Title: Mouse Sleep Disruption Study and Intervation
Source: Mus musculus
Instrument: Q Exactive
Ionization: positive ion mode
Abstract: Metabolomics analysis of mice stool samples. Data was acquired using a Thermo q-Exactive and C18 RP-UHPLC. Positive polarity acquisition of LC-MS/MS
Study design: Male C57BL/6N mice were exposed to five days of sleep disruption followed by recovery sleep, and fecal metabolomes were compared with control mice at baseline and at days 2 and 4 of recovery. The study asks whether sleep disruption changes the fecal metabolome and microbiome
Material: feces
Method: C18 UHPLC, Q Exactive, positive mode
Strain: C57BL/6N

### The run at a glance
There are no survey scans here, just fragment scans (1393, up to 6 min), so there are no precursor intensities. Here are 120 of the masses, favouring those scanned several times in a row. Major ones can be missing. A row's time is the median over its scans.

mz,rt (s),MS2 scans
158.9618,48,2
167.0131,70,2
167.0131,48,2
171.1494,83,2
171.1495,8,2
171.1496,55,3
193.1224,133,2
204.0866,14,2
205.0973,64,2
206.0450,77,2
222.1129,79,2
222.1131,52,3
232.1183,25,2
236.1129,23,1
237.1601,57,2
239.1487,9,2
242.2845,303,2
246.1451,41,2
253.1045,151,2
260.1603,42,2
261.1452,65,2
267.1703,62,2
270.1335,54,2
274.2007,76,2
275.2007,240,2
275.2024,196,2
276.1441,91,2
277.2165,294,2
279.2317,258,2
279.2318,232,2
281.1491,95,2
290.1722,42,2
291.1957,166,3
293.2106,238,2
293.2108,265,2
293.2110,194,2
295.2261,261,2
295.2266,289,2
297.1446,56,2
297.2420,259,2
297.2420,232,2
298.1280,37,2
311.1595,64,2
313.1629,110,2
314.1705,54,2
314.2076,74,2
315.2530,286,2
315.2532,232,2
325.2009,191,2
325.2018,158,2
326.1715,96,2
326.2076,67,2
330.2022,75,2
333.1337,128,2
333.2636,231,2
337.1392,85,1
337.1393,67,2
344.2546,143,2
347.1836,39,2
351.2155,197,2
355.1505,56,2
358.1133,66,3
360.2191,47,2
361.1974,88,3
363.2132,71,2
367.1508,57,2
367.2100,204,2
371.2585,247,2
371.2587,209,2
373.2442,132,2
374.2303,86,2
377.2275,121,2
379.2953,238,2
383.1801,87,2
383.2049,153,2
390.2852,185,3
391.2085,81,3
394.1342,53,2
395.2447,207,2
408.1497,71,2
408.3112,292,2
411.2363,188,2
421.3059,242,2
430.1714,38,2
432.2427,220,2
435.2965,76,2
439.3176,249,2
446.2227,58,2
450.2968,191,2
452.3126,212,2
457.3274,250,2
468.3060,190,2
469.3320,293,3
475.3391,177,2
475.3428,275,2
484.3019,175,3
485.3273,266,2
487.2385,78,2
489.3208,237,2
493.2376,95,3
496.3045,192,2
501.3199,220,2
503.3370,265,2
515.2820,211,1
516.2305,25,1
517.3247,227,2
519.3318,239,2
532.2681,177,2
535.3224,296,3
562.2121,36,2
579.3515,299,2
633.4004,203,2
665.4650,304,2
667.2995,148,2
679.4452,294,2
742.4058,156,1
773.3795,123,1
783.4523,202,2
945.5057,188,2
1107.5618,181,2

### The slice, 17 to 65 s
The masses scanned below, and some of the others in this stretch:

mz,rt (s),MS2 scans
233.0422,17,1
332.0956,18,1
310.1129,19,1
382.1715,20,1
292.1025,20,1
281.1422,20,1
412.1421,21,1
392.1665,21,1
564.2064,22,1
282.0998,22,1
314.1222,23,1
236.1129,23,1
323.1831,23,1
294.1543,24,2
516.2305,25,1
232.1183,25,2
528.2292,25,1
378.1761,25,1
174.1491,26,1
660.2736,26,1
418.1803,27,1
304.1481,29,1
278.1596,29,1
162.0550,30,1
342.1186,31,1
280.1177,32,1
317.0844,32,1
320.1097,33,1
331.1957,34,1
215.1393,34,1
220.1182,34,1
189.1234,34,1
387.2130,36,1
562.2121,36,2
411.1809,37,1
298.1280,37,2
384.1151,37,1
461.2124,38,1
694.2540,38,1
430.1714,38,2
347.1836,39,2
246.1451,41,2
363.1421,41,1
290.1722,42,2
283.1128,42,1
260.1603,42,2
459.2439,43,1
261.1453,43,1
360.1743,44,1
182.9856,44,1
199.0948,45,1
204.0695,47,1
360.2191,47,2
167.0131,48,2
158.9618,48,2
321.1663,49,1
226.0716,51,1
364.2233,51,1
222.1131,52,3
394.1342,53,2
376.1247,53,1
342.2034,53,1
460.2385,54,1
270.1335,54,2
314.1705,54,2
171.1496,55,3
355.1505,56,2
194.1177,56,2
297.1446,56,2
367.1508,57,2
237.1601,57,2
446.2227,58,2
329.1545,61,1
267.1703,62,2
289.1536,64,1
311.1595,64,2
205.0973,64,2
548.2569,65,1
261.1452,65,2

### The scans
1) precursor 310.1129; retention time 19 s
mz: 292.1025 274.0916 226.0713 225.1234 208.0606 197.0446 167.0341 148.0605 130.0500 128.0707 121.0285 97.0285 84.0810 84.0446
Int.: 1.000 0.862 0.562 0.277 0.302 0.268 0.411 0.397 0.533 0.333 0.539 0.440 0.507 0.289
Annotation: [M+H]+ of C11H19NO9; best candidate, uncertain: N-acetylneuraminate, CC(=O)NC1C(O)CC(O)(C(=O)O)OC1C(O)C(O)CO. Class: Organooxygen compounds.
Chance of each structure for C11H19NO9 [M+H]+:
N-acetylneuraminate, CC(=O)NC1C(O)CC(O)(C(=O)O)OC1C(O)C(O)CO: 0.59
Aceneuramic acid, CC(=O)NC(C(O)CC(=O)C(=O)O)C(O)C(O)C(O)CO: 0.08
CC(=O)NC(C(O)C(O)CO)C1OC(O)(C(=O)O)CC1O: 0.04
CC(=O)NC1C(O)CC2(OC1C(O)C(O)CO)OC2(O)O: 0.03
something else: 0.26
Annotated peaks:
292.1025: C11H18NO8+ (H2O lost)
274.0916: C11H16NO7+ (2 H2O lost)
226.0713: C10H12NO5+
208.0606: C10H10NO4+
197.0446: C9H9O5+
167.0341: C8H7O4+
148.0605: C5H10NO4+
130.0500: C5H8NO3+
128.0707: C6H10NO2+
121.0285: C7H5O2+
97.0285: C5H5O2+
84.0810: C5H10N+
84.0446: C4H6NO+

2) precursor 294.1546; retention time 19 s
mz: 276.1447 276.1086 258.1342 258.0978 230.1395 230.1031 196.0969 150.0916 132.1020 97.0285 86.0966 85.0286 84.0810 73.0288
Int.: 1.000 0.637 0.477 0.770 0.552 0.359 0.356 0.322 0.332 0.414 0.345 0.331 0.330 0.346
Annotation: C12H24NO7+; most likely C12H23NO7 as [M+H]+. No structure assigned.
Annotated peaks:
276.1447: C12H22NO6+ (H2O lost)
258.1342: C12H20NO5+ (2 H2O lost)
230.1395: C11H20NO4+ (CH2O2 + H2O lost)
230.1031: C10H16NO5+
196.0969: C10H14NO3+
150.0916: C9H12NO+
132.1020: C6H14NO2+
97.0285: C5H5O2+
86.0966: C5H12N+
85.0286: C4H5O2+
84.0810: C5H10N+
73.0288: C3H5O2+

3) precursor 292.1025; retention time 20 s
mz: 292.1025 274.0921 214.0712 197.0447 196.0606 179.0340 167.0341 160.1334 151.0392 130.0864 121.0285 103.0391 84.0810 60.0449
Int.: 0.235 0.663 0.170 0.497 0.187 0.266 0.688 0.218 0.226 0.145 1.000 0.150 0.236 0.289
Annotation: Elutes with scan 1, and the two masses fit one molecule, C11H19NO9, as [M+H]+ there and [M+H-H2O]+ here. So this ion is probably C11H18NO8+.
Annotated peaks:
292.1025: precursor
274.0921: C11H16NO7+ (H2O lost)
214.0712: C9H12NO5+ (C2H6O3 lost)
197.0447: C9H9O5+
196.0606: C9H10NO4+
179.0340: C9H7O4+
167.0341: C8H7O4+
160.1334: C8H18NO2+
151.0392: C8H7O3+
130.0864: C6H12NO2+
121.0285: C7H5O2+
103.0391: C4H7O3+
84.0810: C5H10N+
60.0449: C2H6NO+

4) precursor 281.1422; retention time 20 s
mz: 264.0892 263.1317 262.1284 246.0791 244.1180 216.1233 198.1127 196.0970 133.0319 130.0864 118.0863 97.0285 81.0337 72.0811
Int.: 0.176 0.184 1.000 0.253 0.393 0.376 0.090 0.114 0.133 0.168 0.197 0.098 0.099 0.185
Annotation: Tentative composition C11H22NO7+. The selected precursor is its M+1 isotope peak.

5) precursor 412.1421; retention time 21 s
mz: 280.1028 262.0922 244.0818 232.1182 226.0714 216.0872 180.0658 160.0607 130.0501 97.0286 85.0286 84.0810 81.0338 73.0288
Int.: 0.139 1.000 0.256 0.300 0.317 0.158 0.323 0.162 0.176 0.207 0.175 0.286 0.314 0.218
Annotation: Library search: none. Tentative formulas, best first: C19H26NO7S+, score 0.72. Under C19H26NO7S+: peaks explained: 262.0922 C10H16NO7+, 244.0818 C10H14NO6+, 232.1182 C10H18NO5+, 226.0714 C10H12NO5+, 216.0872 C9H14NO5+, 180.0658 C9H10NO3+, 160.0607 C6H10NO4+, 97.0286 C5H5O2+, 85.0286 C4H5O2+, 81.0338 C5H5O+, 73.0288 C3H5O2+.

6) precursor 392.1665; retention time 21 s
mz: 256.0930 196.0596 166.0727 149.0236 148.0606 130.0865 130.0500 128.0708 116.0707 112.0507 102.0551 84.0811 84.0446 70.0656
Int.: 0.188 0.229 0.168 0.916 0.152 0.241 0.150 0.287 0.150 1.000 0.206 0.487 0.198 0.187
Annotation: C15H26N3O9+; most likely C15H25N3O9 as [M+H]+. No structure assigned. Class: Carboxylic acids and derivatives.
Annotated peaks:
256.0930: C10H14N3O5+
196.0596: C9H10NO4+
149.0236: C8H5O3+
148.0606: C5H10NO4+
130.0865: C6H12NO2+
130.0500: C5H8NO3+
128.0708: C6H10NO2+
116.0707: C5H10NO2+
112.0507: C4H6N3O+
102.0551: C4H8NO2+
84.0811: C5H10N+
84.0446: C4H6NO+
70.0656: C4H8N+

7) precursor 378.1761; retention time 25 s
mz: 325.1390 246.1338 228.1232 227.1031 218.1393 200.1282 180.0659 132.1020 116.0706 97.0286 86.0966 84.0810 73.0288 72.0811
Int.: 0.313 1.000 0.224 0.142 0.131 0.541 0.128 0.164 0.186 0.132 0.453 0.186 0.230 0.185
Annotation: Tentative composition C16H28NO9+. This ion alone may not settle the call.
Annotated peaks:
246.1338: C11H20NO5+
228.1232: C11H18NO4+
218.1393: C10H20NO4+
200.1282: C10H18NO3+
180.0659: C9H10NO3+
132.1020: C6H14NO2+
116.0706: C5H10NO2+
97.0286: C5H5O2+
86.0966: C5H12N+
84.0810: C5H10N+
73.0288: C3H5O2+
72.0811: C4H10N+

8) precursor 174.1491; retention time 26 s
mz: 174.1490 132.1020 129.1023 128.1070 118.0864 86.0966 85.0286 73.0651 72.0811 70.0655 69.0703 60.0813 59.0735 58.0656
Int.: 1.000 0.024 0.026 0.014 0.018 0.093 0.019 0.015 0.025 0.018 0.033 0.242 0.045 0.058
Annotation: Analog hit: Valine betaine | CC(C)C(C(=O)[O-])[N+](C)(C)C | [M+H]+ | delta +14.0157 | +CH2. That gives C9H19NO2 ([M+H]+). The link is tentative.
Annotated peaks:
174.1490: precursor
86.0966: C5H12N+ (C4H8O2 lost)
73.0651: C4H9O+
72.0811: C4H10N+
69.0703: C5H9+
60.0813: C3H10N+
58.0656: C3H8N+

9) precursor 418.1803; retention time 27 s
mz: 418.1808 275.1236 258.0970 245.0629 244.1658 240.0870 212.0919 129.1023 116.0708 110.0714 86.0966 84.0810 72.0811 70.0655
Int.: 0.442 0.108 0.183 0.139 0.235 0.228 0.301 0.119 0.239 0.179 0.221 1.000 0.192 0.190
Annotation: C17H28N3O9+; most likely C17H27N3O9 as [M+H]+. No structure assigned. Class: Carboxylic acids and derivatives.
Annotated peaks:
418.1808: precursor
275.1236: C11H19N2O6+
258.0970: C11H16NO6+
245.0629: C5H13N2O9+
244.1658: C11H22N3O3+
240.0870: C11H14NO5+
212.0919: C10H14NO4+
129.1023: C6H13N2O+
116.0708: C5H10NO2+
110.0714: C5H8N3+
86.0966: C5H12N+
84.0810: C5H10N+
72.0811: C4H10N+
70.0655: C4H8N+

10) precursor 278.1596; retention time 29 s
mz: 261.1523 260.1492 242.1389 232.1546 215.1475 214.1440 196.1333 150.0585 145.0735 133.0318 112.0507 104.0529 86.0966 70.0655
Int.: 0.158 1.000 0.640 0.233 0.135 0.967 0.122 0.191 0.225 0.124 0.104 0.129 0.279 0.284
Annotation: C12H24NO6+; most likely C12H23NO6 as [M+H]+. No structure assigned.
Annotated peaks:
260.1492: C12H22NO5+ (H2O lost)
242.1389: C12H20NO4+ (2 H2O lost)
232.1546: C11H22NO4+ (CH2O2 lost)
214.1440: C11H20NO3+ (CH2O2 + H2O lost)
196.1333: C11H18NO2+
86.0966: C5H12N+
70.0655: C4H8N+

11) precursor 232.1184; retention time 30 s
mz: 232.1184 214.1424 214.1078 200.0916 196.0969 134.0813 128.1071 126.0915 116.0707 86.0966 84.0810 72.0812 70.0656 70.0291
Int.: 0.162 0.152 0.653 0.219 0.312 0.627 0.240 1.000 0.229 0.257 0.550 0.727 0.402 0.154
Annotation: C10H18NO5+; most likely C10H17NO5 as [M+H]+. No structure assigned. Class: Carboxylic acids and derivatives.
Annotated peaks:
232.1184: precursor
214.1078: C10H16NO4+ (H2O lost)
200.0916: C9H14NO4+ (CH4O lost)
196.0969: C10H14NO3+ (2 H2O lost)
134.0813: C5H12NO3+ (C5H6O2 lost)
128.1071: C7H14NO+
126.0915: C7H12NO+
116.0707: C5H10NO2+
86.0966: C5H12N+
84.0810: C5H10N+
72.0812: C4H10N+
70.0656: C4H8N+
70.0291: C3H4NO+

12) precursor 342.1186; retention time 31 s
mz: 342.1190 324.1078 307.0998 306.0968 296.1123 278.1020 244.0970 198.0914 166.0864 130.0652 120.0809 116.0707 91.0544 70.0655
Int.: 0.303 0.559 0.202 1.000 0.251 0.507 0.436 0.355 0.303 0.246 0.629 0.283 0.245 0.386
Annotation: C15H20NO8+; most likely C15H19NO8 as [M+H]+. No structure assigned. Class: Carboxylic acids and derivatives.
Chance of each structure for C15H19NO8 [M+H]+:
O=C(O)C(Cc1ccccc1)NCC(=O)C(O)C(O)C(O)C(=O)O: 0.13
O=C(O)C(Cc1ccccc1)NC(=O)C1OC(O)C(O)C(O)C1O (in silico): 0.11
something else: 0.76
Annotated peaks:
342.1190: precursor
324.1078: C15H18NO7+ (H2O lost)
306.0968: C15H16NO6+ (2 H2O lost)
296.1123: C14H18NO6+ (CH2O2 lost)
278.1020: C14H16NO5+ (CH2O2 + H2O lost)
244.0970: C14H14NO3+
198.0914: C13H12NO+
166.0864: C9H12NO2+
130.0652: C9H8N+
120.0809: C8H10N+
116.0707: C5H10NO2+
91.0544: C7H7+
70.0655: C4H8N+

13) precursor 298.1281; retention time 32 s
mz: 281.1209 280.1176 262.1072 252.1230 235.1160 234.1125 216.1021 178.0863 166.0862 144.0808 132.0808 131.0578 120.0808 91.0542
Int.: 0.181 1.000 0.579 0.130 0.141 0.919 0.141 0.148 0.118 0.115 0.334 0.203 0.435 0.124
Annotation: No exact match. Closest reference: a known compound, O=CC(NC(Cc1ccccc1)C(=O)O)C(O)C(O)C(O)CO ([M+H]+ 328.1391), shifted by -30.0106 (-CH2O). That gives C14H19NO6 ([M+H]+). The formula is firmer than the structure.
Annotated peaks:
280.1176: C14H18NO5+ (H2O lost)
262.1072: C14H16NO4+ (2 H2O lost)
252.1230: C13H18NO4+ (CH2O2 lost)
234.1125: C13H16NO3+ (CH2O2 + H2O lost)
216.1021: C13H14NO2+
178.0863: C10H12NO2+
166.0862: C9H12NO2+
144.0808: C10H10N+
132.0808: C9H10N+
120.0808: C8H10N+
91.0542: C7H7+

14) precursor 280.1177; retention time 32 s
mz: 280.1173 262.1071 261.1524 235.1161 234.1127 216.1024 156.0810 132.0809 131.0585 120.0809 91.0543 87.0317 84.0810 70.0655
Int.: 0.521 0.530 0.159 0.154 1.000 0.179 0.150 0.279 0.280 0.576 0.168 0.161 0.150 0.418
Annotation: The ion is C14H18NO5+. Class: Carboxylic acids and derivatives. May be an in-source fragment.
Annotated peaks:
280.1173: precursor
262.1071: C14H16NO4+ (H2O lost)
234.1127: C13H16NO3+ (CH2O2 lost)
216.1024: C13H14NO2+ (CH2O2 + H2O lost)
156.0810: C11H10N+
132.0809: C9H10N+
120.0809: C8H10N+
91.0543: C7H7+
84.0810: C5H10N+
70.0655: C4H8N+

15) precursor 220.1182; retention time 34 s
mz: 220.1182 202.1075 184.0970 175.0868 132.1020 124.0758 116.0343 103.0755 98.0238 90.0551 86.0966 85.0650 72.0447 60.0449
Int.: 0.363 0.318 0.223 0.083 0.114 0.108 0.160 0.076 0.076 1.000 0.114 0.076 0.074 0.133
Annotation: Level 2: pantothenic acid | C9H17NO5 | [M+H]+ | CC(C)(CO)C(O)C(=O)NCCC(=O)O. Compound class: Organic oxygen compounds / Organooxygen compounds.
Annotated peaks:
220.1182: precursor
202.1075: C9H16NO4+ (H2O lost)
184.0970: C9H14NO3+ (2 H2O lost)
124.0758: C7H10NO+
116.0343: C4H6NO3+ from *C(=O)NCCC(=O)O
103.0755: C5H11O2+ from *C(O)C(C)(C)CO
98.0238: C4H4NO2+
90.0551: C3H8NO2+
86.0966: C5H12N+
85.0650: C5H9O+
72.0447: C3H6NO+

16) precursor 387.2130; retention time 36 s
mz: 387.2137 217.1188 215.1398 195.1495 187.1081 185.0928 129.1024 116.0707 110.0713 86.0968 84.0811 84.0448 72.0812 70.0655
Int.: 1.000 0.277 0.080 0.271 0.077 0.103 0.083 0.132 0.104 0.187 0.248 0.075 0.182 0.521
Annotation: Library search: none. Tentative formulas, best first: C18H31N2O7+, score 0.49. By mass alone: 116.0707 C5H10NO2+, 110.0713 C5H8N3+, 86.0968 C5H12N+, 84.0811 C5H10N+, 84.0448 C4H6NO+, 72.0812 C4H10N+, 70.0655 C4H8N+.

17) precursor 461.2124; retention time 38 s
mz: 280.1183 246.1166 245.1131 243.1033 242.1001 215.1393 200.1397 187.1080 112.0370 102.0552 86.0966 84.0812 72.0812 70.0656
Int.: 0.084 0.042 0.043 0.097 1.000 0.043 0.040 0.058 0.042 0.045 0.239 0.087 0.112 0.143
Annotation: Elutes with scan 15, and together they fit one molecule, C9H17NO5, as [M+H]+ there and [2M+Na]+ here. So this ion is probably C18H34N2NaO10+.
Annotated peaks:
245.1131: C10H17N2O5+
242.1001: C9H17NNaO5+
215.1393: C10H19N2O3+
187.1080: C8H15N2O3+
112.0370: C3H7NNaO2+
102.0552: C4H8NO2+
86.0966: C5H12N+
84.0812: C5H10N+
72.0812: C4H10N+
70.0656: C4H8N+

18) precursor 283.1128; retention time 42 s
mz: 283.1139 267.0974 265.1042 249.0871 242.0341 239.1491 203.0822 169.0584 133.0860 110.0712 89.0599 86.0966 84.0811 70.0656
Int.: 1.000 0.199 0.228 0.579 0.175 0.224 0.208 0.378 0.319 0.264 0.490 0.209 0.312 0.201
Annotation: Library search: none. Formula: undetermined. By mass alone: 89.0599 C4H9O2+, 86.0966 C5H12N+, 84.0811 C5H10N+, 70.0656 C4H8N+.

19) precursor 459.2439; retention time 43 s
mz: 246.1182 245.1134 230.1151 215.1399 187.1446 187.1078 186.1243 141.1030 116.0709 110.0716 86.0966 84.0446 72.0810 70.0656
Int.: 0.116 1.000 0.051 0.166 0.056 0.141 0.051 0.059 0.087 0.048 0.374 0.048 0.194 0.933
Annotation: C20H35N4O8+; most likely C20H34N4O8 as [M+H]+. No structure assigned. Class: Polypeptides.
Annotated peaks:
245.1134: C10H17N2O5+
215.1399: C10H19N2O3+
187.1446: C9H19N2O2+
187.1078: C8H15N2O3+
186.1243: C8H16N3O2+
141.1030: C7H13N2O+
116.0709: C5H10NO2+
110.0716: C5H8N3+
86.0966: C5H12N+
84.0446: C4H6NO+
72.0810: C4H10N+
70.0656: C4H8N+

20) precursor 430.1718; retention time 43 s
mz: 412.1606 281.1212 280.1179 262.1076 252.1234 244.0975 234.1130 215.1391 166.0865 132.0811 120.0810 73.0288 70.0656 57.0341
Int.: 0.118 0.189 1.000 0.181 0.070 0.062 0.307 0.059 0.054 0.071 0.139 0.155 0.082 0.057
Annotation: C19H28NO10+; most likely C19H27NO10 as [M+H]+. No structure assigned. Class: Carboxylic acids and derivatives.
Annotated peaks:
412.1606: C19H26NO9+ (H2O lost)
280.1179: C14H18NO5+
262.1076: C14H16NO4+
252.1234: C13H18NO4+
234.1130: C13H16NO3+
166.0865: C9H12NO2+
132.0811: C9H10N+
120.0810: C8H10N+
73.0288: C3H5O2+
70.0656: C4H8N+
57.0341: C3H5O+

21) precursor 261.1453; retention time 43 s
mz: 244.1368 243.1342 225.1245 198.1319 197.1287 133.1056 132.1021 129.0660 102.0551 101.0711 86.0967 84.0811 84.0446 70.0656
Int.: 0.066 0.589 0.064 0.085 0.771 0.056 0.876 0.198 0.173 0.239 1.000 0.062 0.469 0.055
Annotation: C11H21N2O5+; most likely C11H20N2O5 as [M+H]+. No structure assigned. Class: Carboxylic acids and derivatives.
Chance of each structure for C11H20N2O5 [M+H]+:
glutamylisoleucine, CCC(C)C(NC(=O)C(N)CCC(=O)O)C(=O)O: 0.43
Glu-Leu, CC(C)CC(NC(=O)C(N)CCC(=O)O)C(=O)O: 0.03
gamma-Glu-Ile, CCC(C)C(NC(=O)CCC(N)C(=O)O)C(=O)O: 0.03
something else: 0.51
Annotated peaks:
243.1342: C11H19N2O4+ (H2O lost)
225.1245: C11H17N2O3+ (2 H2O lost)
197.1287: C10H17N2O2+ (CH2O2 + H2O lost)
132.1021: C6H14NO2+
129.0660: C5H9N2O2+
102.0551: C4H8NO2+
101.0711: C4H9N2O+
86.0967: C5H12N+
84.0811: C5H10N+
84.0446: C4H6NO+
70.0656: C4H8N+

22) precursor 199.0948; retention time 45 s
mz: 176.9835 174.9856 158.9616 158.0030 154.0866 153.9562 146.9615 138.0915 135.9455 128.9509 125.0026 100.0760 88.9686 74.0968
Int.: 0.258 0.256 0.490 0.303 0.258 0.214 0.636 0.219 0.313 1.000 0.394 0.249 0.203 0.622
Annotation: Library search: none. Formula: undetermined. By mass alone: 154.0866 C8H12NO2+.

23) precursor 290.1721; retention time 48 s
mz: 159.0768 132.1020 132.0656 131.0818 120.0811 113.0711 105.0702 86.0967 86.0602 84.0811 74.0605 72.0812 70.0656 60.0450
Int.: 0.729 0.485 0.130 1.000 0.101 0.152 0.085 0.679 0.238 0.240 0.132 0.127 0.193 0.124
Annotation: C12H24N3O5+; most likely C12H23N3O5 as [M+H]+. No structure assigned. Class: Carboxylic acids and derivatives.
Chance of each structure for C12H23N3O5 [M+H]+:
Gly-Thr-Leu, CC(C)CC(NC(=O)C(NC(=O)CN)C(C)O)C(=O)O: 0.14
Gly-Thr-Ile, CCC(C)C(NC(=O)C(NC(=O)CN)C(C)O)C(=O)O: 0.03
something else: 0.83
Annotated peaks:
159.0768: C6H11N2O3+
132.1020: C6H14NO2+
132.0656: C5H10NO3+
131.0818: C5H11N2O2+
120.0811: C8H10N+
113.0711: C5H9N2O+
105.0702: C8H9+
86.0967: C5H12N+
86.0602: C4H8NO+
84.0811: C5H10N+
74.0605: C3H8NO+
72.0812: C4H10N+
70.0656: C4H8N+
60.0450: C2H6NO+

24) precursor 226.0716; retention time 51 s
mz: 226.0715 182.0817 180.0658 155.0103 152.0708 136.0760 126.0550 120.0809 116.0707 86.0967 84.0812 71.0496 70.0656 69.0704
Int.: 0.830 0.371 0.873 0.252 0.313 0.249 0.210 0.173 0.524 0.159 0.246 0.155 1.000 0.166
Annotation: C10H12NO5+; most likely C10H11NO5 as [M+H]+. No structure assigned. Class: Carboxylic acids and derivatives.
Annotated peaks:
226.0715: precursor
182.0817: C9H12NO3+ (CO2 lost)
180.0658: C9H10NO3+ (CH2O2 lost)
152.0708: C8H10NO2+ (C2H2O3 lost)
136.0760: C8H10NO+ (C2H2O4 lost)
126.0550: C6H8NO2+
120.0809: C8H10N+
71.0496: C4H7O+
70.0656: C4H8N+
69.0704: C5H9+

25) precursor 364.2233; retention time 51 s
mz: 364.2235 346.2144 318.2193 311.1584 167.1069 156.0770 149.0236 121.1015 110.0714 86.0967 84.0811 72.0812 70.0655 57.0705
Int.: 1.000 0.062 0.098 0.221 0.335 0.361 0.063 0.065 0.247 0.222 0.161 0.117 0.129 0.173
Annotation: C19H30N3O4+ fits the precursor's mass; [M+H]+ of C19H29N3O4. Structure not assigned.
Annotated peaks:
364.2235: precursor
346.2144: C19H28N3O3+ (H2O lost)
318.2193: C18H28N3O2+ (CH2O2 lost)
167.1069: C10H15O2+
156.0770: C6H10N3O2+
149.0236: C8H5O3+
110.0714: C5H8N3+
86.0967: C5H12N+
84.0811: C5H10N+
72.0812: C4H10N+
70.0655: C4H8N+
57.0705: C4H9+

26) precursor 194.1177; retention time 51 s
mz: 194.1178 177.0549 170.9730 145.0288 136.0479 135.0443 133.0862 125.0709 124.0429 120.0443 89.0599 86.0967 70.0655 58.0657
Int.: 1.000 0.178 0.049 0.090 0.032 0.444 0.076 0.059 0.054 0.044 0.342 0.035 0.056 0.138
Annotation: The ion is C11H16NO2+.
Chance of each structure for C11H16NO2 [M]+:
(4-carboxyphenyl)methyl-trimethylazanium, C[N+](C)(C)Cc1ccc(C(=O)O)cc1: 0.10
something else: 0.90
Annotated peaks:
194.1178: precursor
135.0443: C8H7O2+ (C3H9N lost)
120.0443: C7H6NO+ (C4H10O lost)
86.0967: C5H12N+
70.0655: C4H8N+
58.0657: C3H8N+

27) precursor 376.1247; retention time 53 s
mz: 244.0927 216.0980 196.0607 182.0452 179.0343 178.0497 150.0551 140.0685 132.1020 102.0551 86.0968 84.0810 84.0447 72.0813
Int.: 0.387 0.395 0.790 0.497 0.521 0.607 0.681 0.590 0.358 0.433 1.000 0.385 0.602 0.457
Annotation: C15H22NO10+; most likely C15H21NO10 as [M+H]+. No structure assigned.
Chance of each structure:
CC(=O)NC1C(O)CC(O)(C(=O)O)OC1C(OC(C)=O)C(O)COC(C)=O as [M+H-H2O]+: 0.07
CC(=O)NC1C(OC(C)=O)CC2(O)OC1C(C(O)COC(C)=O)OC2=O as [M+H]+: 0.06
CC(=O)NC1C(O)C=C(C(=O)O)OC1C(OC(C)=O)C(O)COC(C)=O as [M+H]+ (in silico): 0.04
something else: 0.83
Annotated peaks:
196.0607: C9H10NO4+
182.0452: C8H8NO4+
179.0343: C9H7O4+
178.0497: C9H8NO3+
150.0551: C8H8NO2+
132.1020: C6H14NO2+
102.0551: C4H8NO2+
86.0968: C5H12N+
84.0810: C5H10N+
84.0447: C4H6NO+
72.0813: C4H10N+

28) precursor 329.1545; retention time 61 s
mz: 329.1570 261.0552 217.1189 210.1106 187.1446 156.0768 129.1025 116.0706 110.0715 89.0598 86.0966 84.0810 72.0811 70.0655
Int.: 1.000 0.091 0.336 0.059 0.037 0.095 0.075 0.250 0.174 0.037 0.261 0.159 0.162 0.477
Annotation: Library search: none. Formula: undetermined. By mass alone: 156.0768 C6H10N3O2+, 129.1025 C6H13N2O+, 116.0706 C5H10NO2+, 89.0598 C4H9O2+, 86.0966 C5H12N+, 84.0810 C5H10N+, 72.0811 C4H10N+, 70.0655 C4H8N+.

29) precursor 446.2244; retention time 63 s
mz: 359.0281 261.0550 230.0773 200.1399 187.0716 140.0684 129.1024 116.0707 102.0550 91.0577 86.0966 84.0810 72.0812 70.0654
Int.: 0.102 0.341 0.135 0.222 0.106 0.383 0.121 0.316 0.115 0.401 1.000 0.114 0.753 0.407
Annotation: Tentative composition C18H32N5O8+. This ion alone may not settle the call.
Annotated peaks:
230.0773: C8H12N3O5+
200.1399: C9H18N3O2+
187.0716: C7H11N2O4+
129.1024: C6H13N2O+
116.0707: C5H10NO2+
102.0550: C4H8NO2+
86.0966: C5H12N+
84.0810: C5H10N+
72.0812: C4H10N+
70.0654: C4H8N+

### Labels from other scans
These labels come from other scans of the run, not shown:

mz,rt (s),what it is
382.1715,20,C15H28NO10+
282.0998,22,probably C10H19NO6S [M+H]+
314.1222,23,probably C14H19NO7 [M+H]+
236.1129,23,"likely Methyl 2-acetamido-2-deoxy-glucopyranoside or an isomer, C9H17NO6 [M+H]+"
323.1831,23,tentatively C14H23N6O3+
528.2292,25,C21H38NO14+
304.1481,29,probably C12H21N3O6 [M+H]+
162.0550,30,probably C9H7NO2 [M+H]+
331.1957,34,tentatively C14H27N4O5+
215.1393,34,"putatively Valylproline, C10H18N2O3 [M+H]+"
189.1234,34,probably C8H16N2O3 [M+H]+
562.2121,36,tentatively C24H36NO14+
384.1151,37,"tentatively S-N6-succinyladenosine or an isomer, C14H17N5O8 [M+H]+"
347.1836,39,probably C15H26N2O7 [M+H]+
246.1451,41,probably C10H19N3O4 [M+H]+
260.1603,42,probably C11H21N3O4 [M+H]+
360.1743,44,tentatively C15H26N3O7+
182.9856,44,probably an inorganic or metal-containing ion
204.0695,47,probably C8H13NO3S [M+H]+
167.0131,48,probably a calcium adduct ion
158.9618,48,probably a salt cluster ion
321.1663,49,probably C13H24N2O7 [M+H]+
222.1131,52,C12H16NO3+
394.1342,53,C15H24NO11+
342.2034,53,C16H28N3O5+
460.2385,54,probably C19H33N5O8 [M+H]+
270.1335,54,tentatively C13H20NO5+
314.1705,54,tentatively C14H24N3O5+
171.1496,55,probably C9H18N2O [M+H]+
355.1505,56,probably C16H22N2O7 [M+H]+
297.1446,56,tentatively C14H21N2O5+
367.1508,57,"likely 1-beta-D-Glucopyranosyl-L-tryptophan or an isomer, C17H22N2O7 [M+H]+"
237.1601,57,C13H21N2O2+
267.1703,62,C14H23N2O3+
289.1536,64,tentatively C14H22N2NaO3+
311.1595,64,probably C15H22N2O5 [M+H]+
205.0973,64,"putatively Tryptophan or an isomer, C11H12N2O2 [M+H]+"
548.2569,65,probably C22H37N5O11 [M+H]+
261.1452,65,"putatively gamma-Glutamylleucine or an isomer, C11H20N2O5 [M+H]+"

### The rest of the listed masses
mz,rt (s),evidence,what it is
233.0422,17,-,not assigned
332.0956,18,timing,probably [M+Na]+ of the molecule that gives 310.1129 (tentatively N-acetylneuraminate)
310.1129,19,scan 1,"tentatively N-acetylneuraminate, C11H19NO9 [M+H]+"
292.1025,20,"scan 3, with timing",probably [M+H-H2O]+ of the molecule that gives 310.1129 (tentatively N-acetylneuraminate)
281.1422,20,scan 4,perhaps an isotope peak of C11H22NO7+
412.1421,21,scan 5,not assigned
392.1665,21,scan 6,probably C15H25N3O9 [M+H]+
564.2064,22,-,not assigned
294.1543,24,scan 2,probably C12H23NO7 [M+H]+
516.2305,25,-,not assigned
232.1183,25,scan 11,probably C10H17NO5 [M+H]+
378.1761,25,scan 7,tentatively C16H28NO9+
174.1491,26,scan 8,probably C9H19NO2 [M+H]+
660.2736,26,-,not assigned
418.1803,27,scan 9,probably C17H27N3O9 [M+H]+
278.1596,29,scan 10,probably C12H23NO6 [M+H]+
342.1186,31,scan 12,probably C15H19NO8 [M+H]+
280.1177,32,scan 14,C14H18NO5+
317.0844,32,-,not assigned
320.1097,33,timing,probably [M+Na]+ of the molecule that gives 298.1280 (C14H19NO6)
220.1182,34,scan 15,"putatively pantothenic acid, C9H17NO5 [M+H]+"
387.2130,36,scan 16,not assigned
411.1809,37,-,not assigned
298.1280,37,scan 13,probably C14H19NO6 [M+H]+
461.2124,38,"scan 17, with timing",probably [2M+Na]+ of the molecule that gives 220.1182 (putatively pantothenic acid)
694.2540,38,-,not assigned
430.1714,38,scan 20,probably C19H27NO10 [M+H]+
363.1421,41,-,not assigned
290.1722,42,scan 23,probably C12H23N3O5 [M+H]+
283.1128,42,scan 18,not assigned
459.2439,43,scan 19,probably C20H34N4O8 [M+H]+
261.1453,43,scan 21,probably C11H20N2O5 [M+H]+
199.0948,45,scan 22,not assigned
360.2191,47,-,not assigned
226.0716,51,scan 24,probably C10H11NO5 [M+H]+
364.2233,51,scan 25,probably C19H29N3O4 [M+H]+
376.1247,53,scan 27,probably C15H21NO10 [M+H]+
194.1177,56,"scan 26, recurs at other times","C11H16NO2+ (perhaps background, or a peak's tail)"
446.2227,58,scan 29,tentatively C18H32N5O8+
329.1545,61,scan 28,not assigned

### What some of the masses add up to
- At 19 s, 3 masses probably come from one molecule, tentatively N-acetylneuraminate (C11H19NO9): 310.1129 [M+H]+, 332.0956 [M+Na]+ and 292.1025 [M+H-H2O]+.
- At 34 s, 2 masses probably come from one molecule, putatively pantothenic acid (C9H17NO5): 220.1182 [M+H]+ and 461.2124 [2M+Na]+.
- At 37 s, 2 masses probably come from one molecule, C14H19NO6: 298.1280 [M+H]+ and 320.1097 [M+Na]+.